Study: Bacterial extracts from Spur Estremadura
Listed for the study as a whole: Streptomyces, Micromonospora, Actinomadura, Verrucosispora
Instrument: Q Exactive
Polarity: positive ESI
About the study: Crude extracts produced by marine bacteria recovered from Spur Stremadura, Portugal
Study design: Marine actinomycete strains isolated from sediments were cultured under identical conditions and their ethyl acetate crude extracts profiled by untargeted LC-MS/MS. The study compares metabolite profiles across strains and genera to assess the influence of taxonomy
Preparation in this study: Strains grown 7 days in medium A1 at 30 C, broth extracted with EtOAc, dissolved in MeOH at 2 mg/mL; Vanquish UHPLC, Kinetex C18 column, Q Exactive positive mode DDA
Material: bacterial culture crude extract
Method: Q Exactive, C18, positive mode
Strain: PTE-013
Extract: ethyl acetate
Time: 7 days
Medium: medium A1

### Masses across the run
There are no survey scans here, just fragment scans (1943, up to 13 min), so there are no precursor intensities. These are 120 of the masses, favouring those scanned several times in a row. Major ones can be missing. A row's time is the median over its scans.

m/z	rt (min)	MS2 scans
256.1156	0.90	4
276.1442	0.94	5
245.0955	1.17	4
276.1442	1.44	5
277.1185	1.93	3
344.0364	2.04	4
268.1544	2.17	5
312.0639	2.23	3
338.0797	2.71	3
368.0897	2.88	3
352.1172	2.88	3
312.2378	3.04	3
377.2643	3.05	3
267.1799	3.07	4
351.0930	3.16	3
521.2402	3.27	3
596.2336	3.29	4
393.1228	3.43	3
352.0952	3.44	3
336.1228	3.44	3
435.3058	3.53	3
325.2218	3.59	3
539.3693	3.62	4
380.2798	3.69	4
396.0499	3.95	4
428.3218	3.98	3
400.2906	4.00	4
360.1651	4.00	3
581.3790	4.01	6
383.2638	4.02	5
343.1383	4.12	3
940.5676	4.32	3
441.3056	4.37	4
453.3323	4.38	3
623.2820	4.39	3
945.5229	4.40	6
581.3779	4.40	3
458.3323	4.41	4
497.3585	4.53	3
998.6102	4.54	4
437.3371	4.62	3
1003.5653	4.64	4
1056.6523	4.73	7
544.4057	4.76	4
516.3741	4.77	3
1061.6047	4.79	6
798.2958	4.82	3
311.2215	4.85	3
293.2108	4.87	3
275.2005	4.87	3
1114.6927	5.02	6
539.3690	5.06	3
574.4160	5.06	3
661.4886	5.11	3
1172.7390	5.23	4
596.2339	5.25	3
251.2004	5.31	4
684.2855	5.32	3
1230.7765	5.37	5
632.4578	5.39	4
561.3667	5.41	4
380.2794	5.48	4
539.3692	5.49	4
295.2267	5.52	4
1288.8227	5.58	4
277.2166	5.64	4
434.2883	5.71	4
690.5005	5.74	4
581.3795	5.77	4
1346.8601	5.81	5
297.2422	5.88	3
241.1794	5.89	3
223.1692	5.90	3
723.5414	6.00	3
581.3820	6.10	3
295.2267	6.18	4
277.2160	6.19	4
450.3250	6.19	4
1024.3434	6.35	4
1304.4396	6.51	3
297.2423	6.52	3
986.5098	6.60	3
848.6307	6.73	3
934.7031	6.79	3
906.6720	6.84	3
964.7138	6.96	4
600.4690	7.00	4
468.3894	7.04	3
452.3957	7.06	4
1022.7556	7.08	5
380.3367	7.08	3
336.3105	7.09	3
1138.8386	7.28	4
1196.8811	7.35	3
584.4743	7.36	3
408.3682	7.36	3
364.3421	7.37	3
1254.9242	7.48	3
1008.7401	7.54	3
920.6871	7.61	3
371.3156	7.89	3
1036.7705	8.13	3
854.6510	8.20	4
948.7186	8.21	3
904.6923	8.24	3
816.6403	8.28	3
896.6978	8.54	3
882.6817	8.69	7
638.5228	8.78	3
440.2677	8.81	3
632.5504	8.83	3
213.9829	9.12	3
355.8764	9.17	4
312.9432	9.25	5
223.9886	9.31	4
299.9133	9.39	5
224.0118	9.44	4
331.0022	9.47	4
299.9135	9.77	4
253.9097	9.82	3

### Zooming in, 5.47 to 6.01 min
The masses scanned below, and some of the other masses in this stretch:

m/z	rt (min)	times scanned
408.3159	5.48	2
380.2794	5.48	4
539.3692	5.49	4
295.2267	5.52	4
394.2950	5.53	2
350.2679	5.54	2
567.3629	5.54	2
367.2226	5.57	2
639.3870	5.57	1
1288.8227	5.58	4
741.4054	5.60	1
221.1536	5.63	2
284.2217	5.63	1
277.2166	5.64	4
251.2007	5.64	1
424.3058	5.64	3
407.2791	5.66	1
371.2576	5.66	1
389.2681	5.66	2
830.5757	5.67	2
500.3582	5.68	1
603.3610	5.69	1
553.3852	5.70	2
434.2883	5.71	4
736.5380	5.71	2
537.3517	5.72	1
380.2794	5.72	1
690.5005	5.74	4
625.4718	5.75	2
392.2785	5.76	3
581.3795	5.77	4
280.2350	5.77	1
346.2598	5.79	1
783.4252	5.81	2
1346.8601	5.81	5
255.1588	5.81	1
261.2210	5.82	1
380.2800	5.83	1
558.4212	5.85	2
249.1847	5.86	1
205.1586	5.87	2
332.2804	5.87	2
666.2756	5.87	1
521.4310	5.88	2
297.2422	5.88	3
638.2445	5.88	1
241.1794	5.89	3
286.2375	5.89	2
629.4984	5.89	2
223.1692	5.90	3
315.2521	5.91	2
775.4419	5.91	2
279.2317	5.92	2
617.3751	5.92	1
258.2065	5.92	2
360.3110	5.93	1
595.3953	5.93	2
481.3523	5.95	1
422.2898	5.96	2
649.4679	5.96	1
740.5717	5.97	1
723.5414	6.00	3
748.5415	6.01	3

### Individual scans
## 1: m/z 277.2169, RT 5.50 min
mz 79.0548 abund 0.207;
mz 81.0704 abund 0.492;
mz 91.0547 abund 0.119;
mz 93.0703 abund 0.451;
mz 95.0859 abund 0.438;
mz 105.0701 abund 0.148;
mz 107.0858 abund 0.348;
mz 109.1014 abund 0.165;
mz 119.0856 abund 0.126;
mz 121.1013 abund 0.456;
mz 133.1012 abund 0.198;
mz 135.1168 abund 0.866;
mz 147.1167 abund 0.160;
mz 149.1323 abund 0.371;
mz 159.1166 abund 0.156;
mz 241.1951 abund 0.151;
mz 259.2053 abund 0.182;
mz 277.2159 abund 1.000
Ion formula C18H29O2+; adduct and structure open. (p = 1.00).
Peak assignments: m/z 79.0548 C6H7+; m/z 81.0704 C6H9+; m/z 91.0547 C7H7+; m/z 93.0703 C7H9+; m/z 95.0859 C7H11+; m/z 105.0701 C8H9+; m/z 107.0858 C8H11+; m/z 109.1014 C8H13+; m/z 119.0856 C9H11+; m/z 121.1013 C9H13+; m/z 133.1012 C10H13+; m/z 135.1168 C10H15+; m/z 147.1167 C11H15+; m/z 149.1323 C11H17+; m/z 159.1166 C12H15+; m/z 241.1951 C18H25+; m/z 259.2053 C18H27O+; m/z 277.2159 C18H29O2+ (precursor)

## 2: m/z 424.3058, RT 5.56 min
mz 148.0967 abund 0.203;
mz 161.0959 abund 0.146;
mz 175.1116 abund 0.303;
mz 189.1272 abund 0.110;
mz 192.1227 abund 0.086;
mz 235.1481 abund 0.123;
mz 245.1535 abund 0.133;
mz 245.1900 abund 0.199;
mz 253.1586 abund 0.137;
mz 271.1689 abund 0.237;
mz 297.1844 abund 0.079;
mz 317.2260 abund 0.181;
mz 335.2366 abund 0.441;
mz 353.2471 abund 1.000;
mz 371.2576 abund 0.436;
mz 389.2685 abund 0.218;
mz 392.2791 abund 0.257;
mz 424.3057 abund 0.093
Ion formula C24H42NO5+; adduct and structure open. (p = 1.00).
Peak assignments: m/z 161.0959 C11H13O+; m/z 175.1116 C12H15O+; m/z 189.1272 C13H17O+; m/z 192.1227 C8H18NO4+; m/z 245.1900 C17H25O+; m/z 335.2366 C24H31O+; m/z 353.2471 C24H33O2+; m/z 371.2576 C24H35O3+; m/z 389.2685 C24H37O4+; m/z 392.2791 C23H38NO4+; m/z 424.3057 C24H42NO5+ (precursor)

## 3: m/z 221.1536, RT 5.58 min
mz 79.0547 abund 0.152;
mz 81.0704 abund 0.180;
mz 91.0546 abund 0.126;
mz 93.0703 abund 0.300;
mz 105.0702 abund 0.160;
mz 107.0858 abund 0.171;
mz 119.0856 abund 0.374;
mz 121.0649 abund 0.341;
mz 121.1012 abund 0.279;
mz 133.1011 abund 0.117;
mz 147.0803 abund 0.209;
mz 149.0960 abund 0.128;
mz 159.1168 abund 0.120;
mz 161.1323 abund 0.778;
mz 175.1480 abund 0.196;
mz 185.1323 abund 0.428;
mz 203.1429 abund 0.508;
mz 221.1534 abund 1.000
Ion formula C14H21O2+; adduct and structure open. (p = 1.00).
Peak assignments: m/z 79.0547 C6H7+; m/z 81.0704 C6H9+; m/z 91.0546 C7H7+; m/z 93.0703 C7H9+; m/z 105.0702 C8H9+; m/z 107.0858 C8H11+; m/z 119.0856 C9H11+; m/z 121.0649 C8H9O+; m/z 121.1012 C9H13+; m/z 133.1011 C10H13+; m/z 147.0803 C10H11O+; m/z 149.0960 C10H13O+; m/z 159.1168 C12H15+; m/z 161.1323 C12H17+; m/z 175.1480 C13H19+; m/z 185.1323 C14H17+; m/z 203.1429 C14H19O+; m/z 221.1534 C14H21O2+ (precursor)

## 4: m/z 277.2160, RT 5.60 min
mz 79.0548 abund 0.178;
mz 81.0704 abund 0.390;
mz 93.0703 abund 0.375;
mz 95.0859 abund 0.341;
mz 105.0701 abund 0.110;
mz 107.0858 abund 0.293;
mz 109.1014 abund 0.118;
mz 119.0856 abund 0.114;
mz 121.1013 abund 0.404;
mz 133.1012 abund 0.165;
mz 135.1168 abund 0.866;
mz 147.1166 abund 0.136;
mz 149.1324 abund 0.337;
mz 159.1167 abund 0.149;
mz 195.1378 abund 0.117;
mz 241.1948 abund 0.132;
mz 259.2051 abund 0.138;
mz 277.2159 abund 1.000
Ion formula C18H29O2+; adduct and structure open. (p = 1.00).
Peak assignments: m/z 79.0548 C6H7+; m/z 81.0704 C6H9+; m/z 93.0703 C7H9+; m/z 95.0859 C7H11+; m/z 105.0701 C8H9+; m/z 107.0858 C8H11+; m/z 109.1014 C8H13+; m/z 119.0856 C9H11+; m/z 121.1013 C9H13+; m/z 133.1012 C10H13+; m/z 135.1168 C10H15+; m/z 147.1166 C11H15+; m/z 149.1324 C11H17+; m/z 159.1167 C12H15+; m/z 195.1378 C12H19O2+; m/z 241.1948 C18H25+; m/z 259.2051 C18H27O+; m/z 277.2159 C18H29O2+ (precursor)

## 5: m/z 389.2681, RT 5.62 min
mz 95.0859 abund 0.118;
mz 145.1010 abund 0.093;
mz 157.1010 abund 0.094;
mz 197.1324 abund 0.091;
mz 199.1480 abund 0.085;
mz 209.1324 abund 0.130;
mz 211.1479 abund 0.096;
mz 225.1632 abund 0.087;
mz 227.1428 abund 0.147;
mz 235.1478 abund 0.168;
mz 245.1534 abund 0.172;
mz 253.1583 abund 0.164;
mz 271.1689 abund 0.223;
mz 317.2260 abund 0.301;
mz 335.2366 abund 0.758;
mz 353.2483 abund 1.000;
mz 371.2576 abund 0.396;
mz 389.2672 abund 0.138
Ion formula C24H37O4+; adduct and structure open. (p = 1.00).
Peak assignments: m/z 95.0859 C7H11+; m/z 145.1010 C11H13+; m/z 157.1010 C12H13+; m/z 197.1324 C15H17+; m/z 199.1480 C15H19+; m/z 209.1324 C16H17+; m/z 211.1479 C16H19+; m/z 225.1632 C17H21+; m/z 227.1428 C16H19O+; m/z 245.1534 C16H21O2+; m/z 271.1689 C18H23O2+; m/z 317.2260 C24H29+; m/z 335.2366 C24H31O+; m/z 353.2483 C24H33O2+; m/z 371.2576 C24H35O3+; m/z 389.2672 C24H37O4+ (precursor)

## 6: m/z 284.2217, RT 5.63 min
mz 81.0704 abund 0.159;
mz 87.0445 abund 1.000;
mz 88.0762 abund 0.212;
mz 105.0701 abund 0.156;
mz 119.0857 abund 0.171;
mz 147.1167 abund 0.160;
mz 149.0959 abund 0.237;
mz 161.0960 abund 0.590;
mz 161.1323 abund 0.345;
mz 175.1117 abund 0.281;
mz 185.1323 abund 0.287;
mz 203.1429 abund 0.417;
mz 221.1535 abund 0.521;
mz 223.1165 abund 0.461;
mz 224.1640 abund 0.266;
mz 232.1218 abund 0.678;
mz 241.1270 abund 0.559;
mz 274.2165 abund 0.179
Ion formula probably C16H30NO3+. (p = 0.59).
Peak assignments: m/z 81.0704 C6H9+; m/z 87.0445 C4H7O2+; m/z 88.0762 C4H10NO+; m/z 105.0701 C8H9+; m/z 119.0857 C9H11+; m/z 147.1167 C11H15+; m/z 149.0959 C10H13O+; m/z 185.1323 C14H17+; m/z 203.1429 C14H19O+; m/z 221.1535 C14H21O2+; m/z 224.1640 C13H22NO2+

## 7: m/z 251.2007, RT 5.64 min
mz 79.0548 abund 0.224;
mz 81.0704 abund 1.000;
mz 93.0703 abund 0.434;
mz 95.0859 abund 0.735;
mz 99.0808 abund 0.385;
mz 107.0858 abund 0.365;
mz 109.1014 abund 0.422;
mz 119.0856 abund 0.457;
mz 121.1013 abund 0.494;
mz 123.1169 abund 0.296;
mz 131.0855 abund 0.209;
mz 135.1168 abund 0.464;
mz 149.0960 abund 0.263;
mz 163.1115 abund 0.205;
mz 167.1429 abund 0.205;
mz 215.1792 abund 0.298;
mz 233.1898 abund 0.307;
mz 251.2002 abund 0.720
Ion formula C16H27O2+; adduct and structure open. (p = 1.00).
Peak assignments: m/z 79.0548 C6H7+; m/z 81.0704 C6H9+; m/z 93.0703 C7H9+; m/z 95.0859 C7H11+; m/z 99.0808 C6H11O+; m/z 107.0858 C8H11+; m/z 109.1014 C8H13+; m/z 119.0856 C9H11+; m/z 121.1013 C9H13+; m/z 123.1169 C9H15+; m/z 131.0855 C10H11+; m/z 135.1168 C10H15+; m/z 149.0960 C10H13O+; m/z 163.1115 C11H15O+; m/z 167.1429 C11H19O+; m/z 215.1792 C16H23+; m/z 233.1898 C16H25O+; m/z 251.2002 C16H27O2+ (precursor)

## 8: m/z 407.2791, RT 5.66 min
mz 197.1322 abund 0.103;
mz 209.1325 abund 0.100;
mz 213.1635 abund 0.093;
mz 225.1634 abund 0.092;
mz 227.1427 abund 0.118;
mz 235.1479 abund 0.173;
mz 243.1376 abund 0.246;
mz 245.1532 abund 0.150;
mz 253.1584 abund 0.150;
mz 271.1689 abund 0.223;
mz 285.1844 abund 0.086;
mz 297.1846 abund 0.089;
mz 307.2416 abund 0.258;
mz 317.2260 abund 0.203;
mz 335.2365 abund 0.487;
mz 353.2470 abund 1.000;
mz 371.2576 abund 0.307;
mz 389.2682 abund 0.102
Level 2: 3-alpha-7-beta-12-keto | C24H38O5 | [M+H]+ | CC(CCC(=O)O)C1CCC2C3C(O)CC4CC(O)CCC4(C)C3CC(=O)C12C.
Peak assignments: m/z 197.1322 C15H17+; m/z 209.1325 C16H17+; m/z 213.1635 C16H21+; m/z 245.1532 C16H21O2+; m/z 307.2416 C23H31+; m/z 317.2260 C24H29+; m/z 335.2365 C24H31O+; m/z 353.2470 C24H33O2+; m/z 371.2576 C24H35O3+; m/z 389.2682 C24H37O4+

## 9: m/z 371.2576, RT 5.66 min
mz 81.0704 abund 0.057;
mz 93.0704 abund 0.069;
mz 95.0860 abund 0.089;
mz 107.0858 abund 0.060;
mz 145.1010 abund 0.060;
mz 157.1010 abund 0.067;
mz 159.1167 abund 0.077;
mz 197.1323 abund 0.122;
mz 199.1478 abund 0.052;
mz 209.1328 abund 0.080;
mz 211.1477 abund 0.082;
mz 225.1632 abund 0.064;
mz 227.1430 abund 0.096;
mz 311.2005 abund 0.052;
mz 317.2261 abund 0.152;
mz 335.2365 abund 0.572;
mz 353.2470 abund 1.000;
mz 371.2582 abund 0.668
Elutes with scan 8, and the two masses fit one molecule, C24H38O5, as [M+H]+ there and [M+H-2H2O]+ here. The ion is then C24H35O3+.
Peak assignments: m/z 81.0704 C6H9+; m/z 93.0704 C7H9+; m/z 95.0860 C7H11+; m/z 107.0858 C8H11+; m/z 145.1010 C11H13+; m/z 157.1010 C12H13+; m/z 159.1167 C12H15+; m/z 197.1323 C15H17+; m/z 199.1478 C15H19+; m/z 209.1328 C16H17+; m/z 211.1477 C16H19+; m/z 225.1632 C17H21+; m/z 227.1430 C16H19O+; m/z 311.2005 C21H27O2+; m/z 317.2261 C24H29+; m/z 335.2365 C24H31O+; m/z 353.2470 C24H33O2+; m/z 371.2582 C24H35O3+ (precursor)

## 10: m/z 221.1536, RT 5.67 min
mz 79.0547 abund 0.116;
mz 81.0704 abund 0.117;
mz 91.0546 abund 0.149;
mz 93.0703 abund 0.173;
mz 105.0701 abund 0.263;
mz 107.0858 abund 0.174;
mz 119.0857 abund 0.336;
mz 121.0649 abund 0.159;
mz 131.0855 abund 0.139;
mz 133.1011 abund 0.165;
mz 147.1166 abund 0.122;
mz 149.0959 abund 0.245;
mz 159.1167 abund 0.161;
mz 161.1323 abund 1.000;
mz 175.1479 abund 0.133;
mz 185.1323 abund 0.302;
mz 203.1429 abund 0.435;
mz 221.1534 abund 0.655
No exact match. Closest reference: Walleminone, C=C1CC(O)C(O)C(C)C(=O)CC2C1CC2(C)C ([M+H-H2O]+ 235.1693), shifted by -14.0157 (-CH2). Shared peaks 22, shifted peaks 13. That gives C14H21O2+. The link is tentative.
Peak assignments: m/z 79.0547 C6H7+; m/z 81.0704 C6H9+; m/z 91.0546 C7H7+; m/z 93.0703 C7H9+; m/z 105.0701 C8H9+; m/z 107.0858 C8H11+; m/z 119.0857 C9H11+; m/z 121.0649 C8H9O+; m/z 131.0855 C10H11+; m/z 133.1011 C10H13+; m/z 147.1166 C11H15+; m/z 149.0959 C10H13O+; m/z 159.1167 C12H15+; m/z 161.1323 C12H17+; m/z 175.1479 C13H19+; m/z 185.1323 C14H17+; m/z 203.1429 C14H19O+; m/z 221.1534 C14H21O2+ (precursor)

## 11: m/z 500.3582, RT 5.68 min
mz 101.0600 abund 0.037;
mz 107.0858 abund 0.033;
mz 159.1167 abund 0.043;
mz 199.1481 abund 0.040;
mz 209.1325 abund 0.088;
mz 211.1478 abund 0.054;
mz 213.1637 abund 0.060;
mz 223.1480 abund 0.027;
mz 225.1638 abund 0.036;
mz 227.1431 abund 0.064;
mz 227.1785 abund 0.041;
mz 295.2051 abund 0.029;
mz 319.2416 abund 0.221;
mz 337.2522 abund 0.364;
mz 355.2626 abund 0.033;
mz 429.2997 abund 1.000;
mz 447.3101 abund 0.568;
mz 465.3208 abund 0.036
Likely formula C27H46O7 ([M+NH4]+, ion C27H50NO7+). (p = 0.95). Class: Steroids and steroid derivatives.
Peak assignments: m/z 159.1167 C12H15+; m/z 209.1325 C16H17+; m/z 211.1478 C16H19+; m/z 213.1637 C16H21+; m/z 227.1431 C16H19O+; m/z 227.1785 C17H23+; m/z 337.2522 C24H33O+; m/z 429.2997 C27H41O4+; m/z 447.3101 C27H43O5+
Chance of each structure for C27H46O7 [M+NH4]+: 9% CC(CCC(=O)OCC(O)CO)C1CCC2C3C(O)CC4CC(O)CCC4(C)C3CC(O)C12C (in silico); 3% CC(CCC(=O)OC(CO)CO)C1CCC2C3C(O)CC4CC(O)CCC4(C)C3CC(O)C12C (in silico); 88% other

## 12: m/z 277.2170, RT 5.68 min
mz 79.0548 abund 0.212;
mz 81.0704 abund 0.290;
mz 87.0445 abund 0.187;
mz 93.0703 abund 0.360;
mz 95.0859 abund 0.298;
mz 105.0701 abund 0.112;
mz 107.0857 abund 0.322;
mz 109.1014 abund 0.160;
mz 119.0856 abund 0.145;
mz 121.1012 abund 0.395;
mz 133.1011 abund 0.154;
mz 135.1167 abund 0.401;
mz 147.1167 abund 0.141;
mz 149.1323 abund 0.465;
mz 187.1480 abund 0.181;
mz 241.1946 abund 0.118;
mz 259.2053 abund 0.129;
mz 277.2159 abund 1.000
Ion formula C18H29O2+; adduct and structure open. (p = 1.00).
Peak assignments: m/z 79.0548 C6H7+; m/z 81.0704 C6H9+; m/z 87.0445 C4H7O2+; m/z 93.0703 C7H9+; m/z 95.0859 C7H11+; m/z 105.0701 C8H9+; m/z 107.0857 C8H11+; m/z 109.1014 C8H13+; m/z 119.0856 C9H11+; m/z 121.1012 C9H13+; m/z 133.1011 C10H13+; m/z 135.1167 C10H15+; m/z 147.1167 C11H15+; m/z 149.1323 C11H17+; m/z 187.1480 C14H19+; m/z 241.1946 C18H25+; m/z 259.2053 C18H27O+; m/z 277.2159 C18H29O2+ (precursor)

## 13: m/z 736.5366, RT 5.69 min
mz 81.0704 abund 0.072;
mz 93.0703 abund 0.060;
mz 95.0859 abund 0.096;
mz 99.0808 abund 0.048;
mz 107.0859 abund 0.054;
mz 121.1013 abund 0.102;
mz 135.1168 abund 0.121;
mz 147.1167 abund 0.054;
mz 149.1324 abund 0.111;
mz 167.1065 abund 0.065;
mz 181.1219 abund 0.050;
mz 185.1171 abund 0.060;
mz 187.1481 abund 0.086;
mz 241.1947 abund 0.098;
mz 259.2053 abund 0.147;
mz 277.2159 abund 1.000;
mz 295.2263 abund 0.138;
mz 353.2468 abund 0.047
Tentative formulas, best first: C42H74NO9+, score 0.61. The first would be C42H73NO9 as [M+H]+. Under C42H74NO9+: peaks explained: 353.2468 C24H33O2+, 295.2263 C18H31O3+, 277.2159 C18H29O2+, 259.2053 C18H27O+, 241.1947 C18H25+, 187.1481 C14H19+, 185.1171 C10H17O3+, 181.1219 C11H17O2+, 167.1065 C10H15O2+, 149.1324 C11H17+, 147.1167 C11H15+, 135.1168 C10H15+, 121.1013 C9H13+, 107.0859 C8H11+, 99.0808 C6H11O+, 95.0859 C7H11+, 93.0703 C7H9+, 81.0704 C6H9+.

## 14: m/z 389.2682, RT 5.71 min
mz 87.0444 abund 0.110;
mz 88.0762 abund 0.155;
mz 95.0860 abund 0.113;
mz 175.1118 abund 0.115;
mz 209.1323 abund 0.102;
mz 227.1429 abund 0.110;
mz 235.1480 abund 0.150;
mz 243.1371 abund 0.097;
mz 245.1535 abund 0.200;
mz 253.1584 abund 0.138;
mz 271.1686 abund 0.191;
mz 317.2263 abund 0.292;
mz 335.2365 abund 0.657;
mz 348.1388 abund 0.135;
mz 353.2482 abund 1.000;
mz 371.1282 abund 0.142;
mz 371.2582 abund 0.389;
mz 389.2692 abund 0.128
Elutes with scan 8, and the two masses fit one molecule, C24H38O5, as [M+H]+ there and [M+H-H2O]+ here. That would make the ion C24H37O4+.
Peak assignments: m/z 87.0444 C4H7O2+; m/z 95.0860 C7H11+; m/z 175.1118 C12H15O+; m/z 209.1323 C16H17+; m/z 227.1429 C16H19O+; m/z 243.1371 C16H19O2+; m/z 245.1535 C16H21O2+; m/z 271.1686 C18H23O2+; m/z 317.2263 C24H29+; m/z 335.2365 C24H31O+; m/z 353.2482 C24H33O2+; m/z 371.2582 C24H35O3+; m/z 389.2692 C24H37O4+ (precursor)

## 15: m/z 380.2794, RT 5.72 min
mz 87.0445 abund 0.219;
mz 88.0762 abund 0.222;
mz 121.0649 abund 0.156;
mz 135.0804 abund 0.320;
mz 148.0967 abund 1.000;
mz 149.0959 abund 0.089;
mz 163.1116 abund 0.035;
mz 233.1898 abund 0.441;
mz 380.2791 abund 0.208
Ion formula probably C22H38NO4+. (p = 0.90).
Peak assignments: m/z 87.0445 C4H7O2+; m/z 88.0762 C4H10NO+; m/z 121.0649 C8H9O+; m/z 135.0804 C9H11O+; m/z 148.0967 C6H14NO3+; m/z 149.0959 C10H13O+; m/z 233.1898 C16H25O+; m/z 380.2791 C22H38NO4+ (precursor)

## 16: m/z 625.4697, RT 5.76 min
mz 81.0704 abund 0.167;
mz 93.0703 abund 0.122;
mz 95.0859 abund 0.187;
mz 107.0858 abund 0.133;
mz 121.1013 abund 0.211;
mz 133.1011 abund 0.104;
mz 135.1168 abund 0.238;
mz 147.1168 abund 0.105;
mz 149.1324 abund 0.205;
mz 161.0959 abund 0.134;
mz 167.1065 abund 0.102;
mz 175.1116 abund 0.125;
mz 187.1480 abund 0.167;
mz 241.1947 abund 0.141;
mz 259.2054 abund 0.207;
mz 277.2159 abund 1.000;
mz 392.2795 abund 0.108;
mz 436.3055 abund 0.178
Ion formula C36H65O8+; adduct and structure open. (p = 0.99).
Peak assignments: m/z 81.0704 C6H9+; m/z 93.0703 C7H9+; m/z 95.0859 C7H11+; m/z 107.0858 C8H11+; m/z 121.1013 C9H13+; m/z 133.1011 C10H13+; m/z 135.1168 C10H15+; m/z 147.1168 C11H15+; m/z 149.1324 C11H17+; m/z 161.0959 C11H13O+; m/z 167.1065 C10H15O2+; m/z 175.1116 C12H15O+; m/z 187.1480 C14H19+; m/z 241.1947 C18H25+; m/z 259.2054 C18H27O+; m/z 277.2159 C18H29O2+

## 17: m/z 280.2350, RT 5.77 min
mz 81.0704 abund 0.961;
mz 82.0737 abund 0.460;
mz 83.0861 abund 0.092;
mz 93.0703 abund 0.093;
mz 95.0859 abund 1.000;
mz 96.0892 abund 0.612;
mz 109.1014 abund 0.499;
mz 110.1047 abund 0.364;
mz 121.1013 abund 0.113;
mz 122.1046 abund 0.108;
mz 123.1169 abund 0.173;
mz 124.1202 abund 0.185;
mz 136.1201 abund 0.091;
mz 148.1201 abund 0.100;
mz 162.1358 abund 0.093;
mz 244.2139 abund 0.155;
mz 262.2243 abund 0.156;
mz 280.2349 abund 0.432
Losses from the precursor: H2O to 262.2243, 2 H2O to 244.2139. Low-mass fragments fit 83.0861 C6H11+.

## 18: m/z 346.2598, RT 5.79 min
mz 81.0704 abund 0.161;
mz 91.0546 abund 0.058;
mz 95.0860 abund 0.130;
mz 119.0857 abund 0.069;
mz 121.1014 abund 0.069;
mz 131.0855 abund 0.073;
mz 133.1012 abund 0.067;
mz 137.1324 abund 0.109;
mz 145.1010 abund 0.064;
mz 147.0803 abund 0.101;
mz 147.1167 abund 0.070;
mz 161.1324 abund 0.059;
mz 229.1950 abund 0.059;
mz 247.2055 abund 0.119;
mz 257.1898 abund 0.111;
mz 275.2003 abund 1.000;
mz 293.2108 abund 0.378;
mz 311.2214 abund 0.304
A weak lead: FA 18:2;O3, C18H32O5, [M+NH4]+. (p = 0.66).
Peak assignments: m/z 81.0704 C6H9+; m/z 91.0546 C7H7+; m/z 95.0860 C7H11+; m/z 119.0857 C9H11+; m/z 121.1014 C9H13+; m/z 131.0855 C10H11+; m/z 133.1012 C10H13+; m/z 137.1324 C10H17+; m/z 145.1010 C11H13+; m/z 147.0803 C10H11O+; m/z 147.1167 C11H15+; m/z 161.1324 C12H17+; m/z 229.1950 C17H25+; m/z 247.2055 C17H27O+; m/z 257.1898 C18H25O+; m/z 275.2003 C18H27O2+; m/z 293.2108 C18H29O3+; m/z 311.2214 C18H31O4+

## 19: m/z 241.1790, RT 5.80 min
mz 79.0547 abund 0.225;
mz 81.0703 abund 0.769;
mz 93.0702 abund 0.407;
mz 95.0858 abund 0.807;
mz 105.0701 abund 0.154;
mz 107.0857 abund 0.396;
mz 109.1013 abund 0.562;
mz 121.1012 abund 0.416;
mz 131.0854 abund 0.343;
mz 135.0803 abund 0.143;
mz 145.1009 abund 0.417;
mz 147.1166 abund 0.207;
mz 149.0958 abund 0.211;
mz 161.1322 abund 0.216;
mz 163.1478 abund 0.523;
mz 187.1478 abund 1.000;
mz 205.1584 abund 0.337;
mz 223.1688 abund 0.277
Ion formula C14H25O3+; adduct and structure open. (p = 1.00).
Peak assignments: m/z 79.0547 C6H7+; m/z 81.0703 C6H9+; m/z 93.0702 C7H9+; m/z 95.0858 C7H11+; m/z 105.0701 C8H9+; m/z 107.0857 C8H11+; m/z 109.1013 C8H13+; m/z 121.1012 C9H13+; m/z 131.0854 C10H11+; m/z 145.1009 C11H13+; m/z 147.1166 C11H15+; m/z 161.1322 C12H17+; m/z 163.1478 C12H19+; m/z 187.1478 C14H19+; m/z 205.1584 C14H21O+; m/z 223.1688 C14H23O2+

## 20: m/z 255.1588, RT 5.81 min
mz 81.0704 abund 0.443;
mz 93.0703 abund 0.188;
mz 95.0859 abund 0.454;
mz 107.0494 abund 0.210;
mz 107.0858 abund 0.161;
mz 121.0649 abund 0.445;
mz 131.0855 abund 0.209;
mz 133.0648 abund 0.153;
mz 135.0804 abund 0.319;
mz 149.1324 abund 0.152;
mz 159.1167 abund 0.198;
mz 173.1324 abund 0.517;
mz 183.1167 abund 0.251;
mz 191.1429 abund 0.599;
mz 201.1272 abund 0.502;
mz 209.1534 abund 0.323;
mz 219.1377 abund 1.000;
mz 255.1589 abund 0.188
Ion formula C14H23O4+; adduct and structure open. (p = 1.00).
Peak assignments: m/z 81.0704 C6H9+; m/z 93.0703 C7H9+; m/z 95.0859 C7H11+; m/z 107.0494 C7H7O+; m/z 107.0858 C8H11+; m/z 121.0649 C8H9O+; m/z 131.0855 C10H11+; m/z 133.0648 C9H9O+; m/z 135.0804 C9H11O+; m/z 149.1324 C11H17+; m/z 159.1167 C12H15+; m/z 173.1324 C13H17+; m/z 183.1167 C14H15+; m/z 191.1429 C13H19O+; m/z 201.1272 C14H17O+; m/z 209.1534 C13H21O2+; m/z 219.1377 C14H19O2+; m/z 255.1589 C14H23O4+ (precursor)

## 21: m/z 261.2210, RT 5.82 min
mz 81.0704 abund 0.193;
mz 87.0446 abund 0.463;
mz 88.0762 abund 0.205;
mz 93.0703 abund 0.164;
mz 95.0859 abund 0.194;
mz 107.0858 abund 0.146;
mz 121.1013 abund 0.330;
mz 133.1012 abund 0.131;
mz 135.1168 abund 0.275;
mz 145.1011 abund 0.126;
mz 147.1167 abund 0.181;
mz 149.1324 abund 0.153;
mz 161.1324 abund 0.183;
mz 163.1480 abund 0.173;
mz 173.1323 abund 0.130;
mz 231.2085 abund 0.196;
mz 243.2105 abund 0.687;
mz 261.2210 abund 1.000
Ion formula C18H29O+; adduct and structure open. (p = 1.00).
Peak assignments: m/z 81.0704 C6H9+; m/z 93.0703 C7H9+; m/z 95.0859 C7H11+; m/z 107.0858 C8H11+; m/z 121.1013 C9H13+; m/z 133.1012 C10H13+; m/z 135.1168 C10H15+; m/z 145.1011 C11H13+; m/z 147.1167 C11H15+; m/z 149.1324 C11H17+; m/z 161.1324 C12H17+; m/z 163.1480 C12H19+; m/z 173.1323 C13H17+; m/z 243.2105 C18H27+; m/z 261.2210 C18H29O+ (precursor)

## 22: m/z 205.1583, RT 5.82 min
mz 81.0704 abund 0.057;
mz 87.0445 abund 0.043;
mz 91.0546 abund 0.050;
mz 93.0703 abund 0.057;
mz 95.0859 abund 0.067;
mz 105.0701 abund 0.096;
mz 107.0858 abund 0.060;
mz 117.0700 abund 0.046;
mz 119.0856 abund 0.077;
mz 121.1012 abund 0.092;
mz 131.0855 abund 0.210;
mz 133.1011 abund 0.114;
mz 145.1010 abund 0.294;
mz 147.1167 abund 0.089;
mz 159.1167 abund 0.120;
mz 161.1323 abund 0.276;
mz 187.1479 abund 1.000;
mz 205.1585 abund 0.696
Ion formula C14H21O+; adduct and structure open. (p = 1.00).
Peak assignments: m/z 81.0704 C6H9+; m/z 91.0546 C7H7+; m/z 93.0703 C7H9+; m/z 95.0859 C7H11+; m/z 105.0701 C8H9+; m/z 107.0858 C8H11+; m/z 117.0700 C9H9+; m/z 119.0856 C9H11+; m/z 121.1012 C9H13+; m/z 131.0855 C10H11+; m/z 133.1011 C10H13+; m/z 145.1010 C11H13+; m/z 147.1167 C11H15+; m/z 159.1167 C12H15+; m/z 161.1323 C12H17+; m/z 187.1479 C14H19+; m/z 205.1585 C14H21O+ (precursor)

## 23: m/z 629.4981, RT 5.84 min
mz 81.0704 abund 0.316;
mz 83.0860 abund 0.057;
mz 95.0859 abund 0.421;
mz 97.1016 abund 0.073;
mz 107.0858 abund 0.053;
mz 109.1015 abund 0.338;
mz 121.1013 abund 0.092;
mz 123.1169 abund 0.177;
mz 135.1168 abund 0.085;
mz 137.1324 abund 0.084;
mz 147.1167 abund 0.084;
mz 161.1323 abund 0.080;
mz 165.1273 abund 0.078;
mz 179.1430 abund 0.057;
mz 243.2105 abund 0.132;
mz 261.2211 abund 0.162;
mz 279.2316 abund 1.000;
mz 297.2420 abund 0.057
Ion formula C36H69O8+; adduct and structure open. (p = 0.96).
Peak assignments: m/z 81.0704 C6H9+; m/z 83.0860 C6H11+; m/z 95.0859 C7H11+; m/z 97.1016 C7H13+; m/z 107.0858 C8H11+; m/z 109.1015 C8H13+; m/z 121.1013 C9H13+; m/z 123.1169 C9H15+; m/z 135.1168 C10H15+; m/z 137.1324 C10H17+; m/z 147.1167 C11H15+; m/z 161.1323 C12H17+; m/z 165.1273 C11H17O+; m/z 179.1430 C12H19O+; m/z 243.2105 C18H27+; m/z 261.2211 C18H29O+; m/z 279.2316 C18H31O2+; m/z 297.2420 C18H33O3+

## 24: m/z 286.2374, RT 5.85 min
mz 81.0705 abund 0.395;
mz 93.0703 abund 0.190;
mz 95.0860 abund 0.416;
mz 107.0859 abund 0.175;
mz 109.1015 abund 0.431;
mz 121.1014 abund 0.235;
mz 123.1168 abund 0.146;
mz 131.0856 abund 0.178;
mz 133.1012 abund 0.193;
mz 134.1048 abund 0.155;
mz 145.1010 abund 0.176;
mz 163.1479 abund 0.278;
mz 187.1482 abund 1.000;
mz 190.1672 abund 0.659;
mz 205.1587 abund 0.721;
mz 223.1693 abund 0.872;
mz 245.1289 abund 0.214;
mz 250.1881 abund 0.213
Likely formula C16H28O3 ([M+NH4]+, ion C16H32NO3+). (p = 0.98).
Peak assignments: m/z 81.0705 C6H9+; m/z 93.0703 C7H9+; m/z 95.0860 C7H11+; m/z 107.0859 C8H11+; m/z 109.1015 C8H13+; m/z 121.1014 C9H13+; m/z 123.1168 C9H15+; m/z 131.0856 C10H11+; m/z 133.1012 C10H13+; m/z 145.1010 C11H13+; m/z 187.1482 C14H19+; m/z 205.1587 C14H21O+; m/z 223.1693 C14H23O2+

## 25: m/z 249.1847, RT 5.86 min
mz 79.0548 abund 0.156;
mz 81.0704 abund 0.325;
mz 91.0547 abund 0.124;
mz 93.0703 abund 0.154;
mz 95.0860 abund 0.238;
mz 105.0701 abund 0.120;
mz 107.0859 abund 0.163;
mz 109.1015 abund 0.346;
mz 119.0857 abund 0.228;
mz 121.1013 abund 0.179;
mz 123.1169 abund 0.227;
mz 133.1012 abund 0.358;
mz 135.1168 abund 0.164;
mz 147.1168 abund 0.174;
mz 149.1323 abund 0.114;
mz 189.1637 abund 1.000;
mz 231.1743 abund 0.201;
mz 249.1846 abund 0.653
Ion formula C16H25O2+; adduct and structure open. (p = 1.00).
Peak assignments: m/z 79.0548 C6H7+; m/z 81.0704 C6H9+; m/z 91.0547 C7H7+; m/z 93.0703 C7H9+; m/z 95.0860 C7H11+; m/z 105.0701 C8H9+; m/z 107.0859 C8H11+; m/z 109.1015 C8H13+; m/z 119.0857 C9H11+; m/z 121.1013 C9H13+; m/z 123.1169 C9H15+; m/z 133.1012 C10H13+; m/z 135.1168 C10H15+; m/z 147.1168 C11H15+; m/z 149.1323 C11H17+; m/z 189.1637 C14H21+; m/z 231.1743 C16H23O+; m/z 249.1846 C16H25O2+ (precursor)

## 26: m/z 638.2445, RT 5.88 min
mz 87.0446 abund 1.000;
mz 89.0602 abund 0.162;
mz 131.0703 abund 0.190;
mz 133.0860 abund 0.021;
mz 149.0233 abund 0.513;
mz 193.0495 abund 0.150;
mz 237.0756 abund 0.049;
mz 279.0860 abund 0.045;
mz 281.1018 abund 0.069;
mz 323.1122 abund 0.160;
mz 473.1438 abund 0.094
Likely formula C30H36O14 ([M+NH4]+, ion C30H40NO14+). (p = 0.90).
Peak assignments: m/z 87.0446 C4H7O2+; m/z 89.0602 C4H9O2+; m/z 131.0703 C6H11O3+; m/z 149.0233 C8H5O3+; m/z 193.0495 C10H9O4+; m/z 237.0756 C12H13O5+; m/z 279.0860 C14H15O6+; m/z 281.1018 C14H17O6+; m/z 323.1122 C16H19O7+; m/z 473.1438 C24H25O10+
Chance of each structure for C30H36O14 [M+NH4]+: 15% CC(=O)OCCOCCOC(=O)c1ccccc1C(=O)OCCOCCOC(=O)c1ccccc1C(=O)OCCOCCO (in silico); 85% other

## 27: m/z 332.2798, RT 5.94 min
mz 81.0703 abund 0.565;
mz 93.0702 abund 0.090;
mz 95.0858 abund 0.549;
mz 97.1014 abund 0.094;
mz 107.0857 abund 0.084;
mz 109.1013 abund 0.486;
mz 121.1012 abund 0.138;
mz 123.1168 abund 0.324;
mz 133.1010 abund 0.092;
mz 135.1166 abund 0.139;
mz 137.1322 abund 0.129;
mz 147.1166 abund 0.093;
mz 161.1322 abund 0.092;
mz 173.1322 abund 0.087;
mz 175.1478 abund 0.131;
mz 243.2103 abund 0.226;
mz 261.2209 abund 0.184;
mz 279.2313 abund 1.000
Likely formula C18H34O4 ([M+NH4]+, ion C18H38NO4+). (p = 0.94).
Peak assignments: m/z 81.0703 C6H9+; m/z 93.0702 C7H9+; m/z 95.0858 C7H11+; m/z 97.1014 C7H13+; m/z 107.0857 C8H11+; m/z 109.1013 C8H13+; m/z 121.1012 C9H13+; m/z 123.1168 C9H15+; m/z 133.1010 C10H13+; m/z 135.1166 C10H15+; m/z 137.1322 C10H17+; m/z 147.1166 C11H15+; m/z 161.1322 C12H17+; m/z 173.1322 C13H17+; m/z 175.1478 C13H19+; m/z 243.2103 C18H27+; m/z 261.2209 C18H29O+; m/z 279.2313 C18H31O2+

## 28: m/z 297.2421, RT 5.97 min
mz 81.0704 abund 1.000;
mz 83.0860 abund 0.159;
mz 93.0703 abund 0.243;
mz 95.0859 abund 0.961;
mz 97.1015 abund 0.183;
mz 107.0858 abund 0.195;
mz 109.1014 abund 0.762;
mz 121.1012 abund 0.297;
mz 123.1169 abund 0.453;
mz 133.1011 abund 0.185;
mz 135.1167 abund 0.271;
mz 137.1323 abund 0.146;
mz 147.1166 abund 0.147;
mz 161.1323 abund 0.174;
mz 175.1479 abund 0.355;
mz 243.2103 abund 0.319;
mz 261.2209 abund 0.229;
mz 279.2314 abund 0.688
Appears at about the same time as scan 27, and together they fit one molecule, C18H34O4, as [M+NH4]+ there and [M+H-H2O]+ here. The ion is then C18H33O3+.
Peak assignments: m/z 81.0704 C6H9+; m/z 83.0860 C6H11+; m/z 93.0703 C7H9+; m/z 95.0859 C7H11+; m/z 97.1015 C7H13+; m/z 107.0858 C8H11+; m/z 109.1014 C8H13+; m/z 121.1012 C9H13+; m/z 123.1169 C9H15+; m/z 133.1011 C10H13+; m/z 135.1167 C10H15+; m/z 137.1323 C10H17+; m/z 147.1166 C11H15+; m/z 161.1323 C12H17+; m/z 243.2103 C18H27+; m/z 261.2209 C18H29O+; m/z 279.2314 C18H31O2+

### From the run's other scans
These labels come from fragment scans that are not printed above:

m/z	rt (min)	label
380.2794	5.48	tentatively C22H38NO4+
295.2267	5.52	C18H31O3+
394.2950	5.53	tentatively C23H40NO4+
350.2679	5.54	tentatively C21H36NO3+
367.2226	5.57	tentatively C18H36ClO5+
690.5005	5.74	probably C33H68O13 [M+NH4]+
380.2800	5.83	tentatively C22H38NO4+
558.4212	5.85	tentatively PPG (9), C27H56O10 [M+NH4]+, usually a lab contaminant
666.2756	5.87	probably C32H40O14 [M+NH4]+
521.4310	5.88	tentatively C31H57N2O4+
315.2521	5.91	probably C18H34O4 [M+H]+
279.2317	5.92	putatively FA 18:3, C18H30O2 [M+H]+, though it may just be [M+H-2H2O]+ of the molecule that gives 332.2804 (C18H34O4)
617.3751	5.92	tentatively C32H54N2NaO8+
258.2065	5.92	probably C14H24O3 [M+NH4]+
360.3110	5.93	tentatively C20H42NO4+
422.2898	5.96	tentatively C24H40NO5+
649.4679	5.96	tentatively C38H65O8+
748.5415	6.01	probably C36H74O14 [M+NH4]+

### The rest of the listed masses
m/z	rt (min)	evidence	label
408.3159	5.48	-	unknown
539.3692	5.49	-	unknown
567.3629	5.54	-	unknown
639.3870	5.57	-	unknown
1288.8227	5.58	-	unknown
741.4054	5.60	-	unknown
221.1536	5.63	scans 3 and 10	C14H21O2+
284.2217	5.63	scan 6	tentatively C16H30NO3+
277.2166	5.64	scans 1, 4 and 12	C18H29O2+
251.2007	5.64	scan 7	C16H27O2+
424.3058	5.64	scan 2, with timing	probably [M+NH4]+ of the molecule that gives 407.2791 (putatively 3-alpha-7-beta-12-keto)
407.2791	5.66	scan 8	putatively 3-alpha-7-beta-12-keto, C24H38O5 [M+H]+
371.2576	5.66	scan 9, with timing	probably [M+H-2H2O]+ of the molecule that gives 407.2791 (putatively 3-alpha-7-beta-12-keto)
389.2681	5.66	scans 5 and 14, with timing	probably [M+H-H2O]+ of the molecule that gives 407.2791 (putatively 3-alpha-7-beta-12-keto)
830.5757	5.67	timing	probably [2M+NH4]+ of the molecule that gives 407.2791 (putatively 3-alpha-7-beta-12-keto)
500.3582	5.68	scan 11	probably C27H46O7 [M+NH4]+
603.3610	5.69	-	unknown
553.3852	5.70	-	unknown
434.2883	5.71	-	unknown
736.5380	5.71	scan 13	unknown
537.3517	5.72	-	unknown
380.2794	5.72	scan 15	tentatively C22H38NO4+
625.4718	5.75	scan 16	C36H65O8+
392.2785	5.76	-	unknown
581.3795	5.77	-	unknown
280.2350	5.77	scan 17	unknown
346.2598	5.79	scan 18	tentatively FA 18:2;O3, C18H32O5 [M+NH4]+
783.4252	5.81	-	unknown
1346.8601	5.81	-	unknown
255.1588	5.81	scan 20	C14H23O4+
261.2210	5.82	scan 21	C18H29O+
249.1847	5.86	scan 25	C16H25O2+
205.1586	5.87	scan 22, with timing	probably [M+H-2H2O]+ of the molecule that gives 258.2065 (C14H24O3)
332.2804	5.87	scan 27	probably C18H34O4 [M+NH4]+
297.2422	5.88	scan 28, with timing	probably [M+H-H2O]+ of the molecule that gives 332.2804 (C18H34O4)
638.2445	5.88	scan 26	probably C30H36O14 [M+NH4]+
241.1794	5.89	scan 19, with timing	probably [M+H]+ of the molecule that gives 258.2065 (C14H24O3)
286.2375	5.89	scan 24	probably C16H28O3 [M+NH4]+
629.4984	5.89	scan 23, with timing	probably [2M+H]+ of the molecule that gives 332.2804 (C18H34O4)
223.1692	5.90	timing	probably [M+H-H2O]+ of the molecule that gives 258.2065 (C14H24O3)
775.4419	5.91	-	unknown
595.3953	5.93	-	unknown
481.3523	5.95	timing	probably [2M+H]+ of the molecule that gives 258.2065 (C14H24O3)
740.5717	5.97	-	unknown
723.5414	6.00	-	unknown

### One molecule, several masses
- At 5.66 min, 5 masses probably come from one molecule, putatively 3-alpha-7-beta-12-keto (C24H38O5): 407.2791 [M+H]+, 424.3058 [M+NH4]+, 389.2681 [M+H-H2O]+, 371.2576 [M+H-2H2O]+ and 830.5757 [2M+NH4]+.
- At 5.87 min, 3 masses probably come from one molecule, C18H34O4: 332.2804 [M+NH4]+, 297.2422 [M+H-H2O]+ and 629.4984 [2M+H]+.
- At 5.92 min, 5 masses probably come from one molecule, C14H24O3: 258.2065 [M+NH4]+, 241.1794 [M+H]+, 223.1692 [M+H-H2O]+, 205.1586 [M+H-2H2O]+ and 481.3523 [2M+H]+.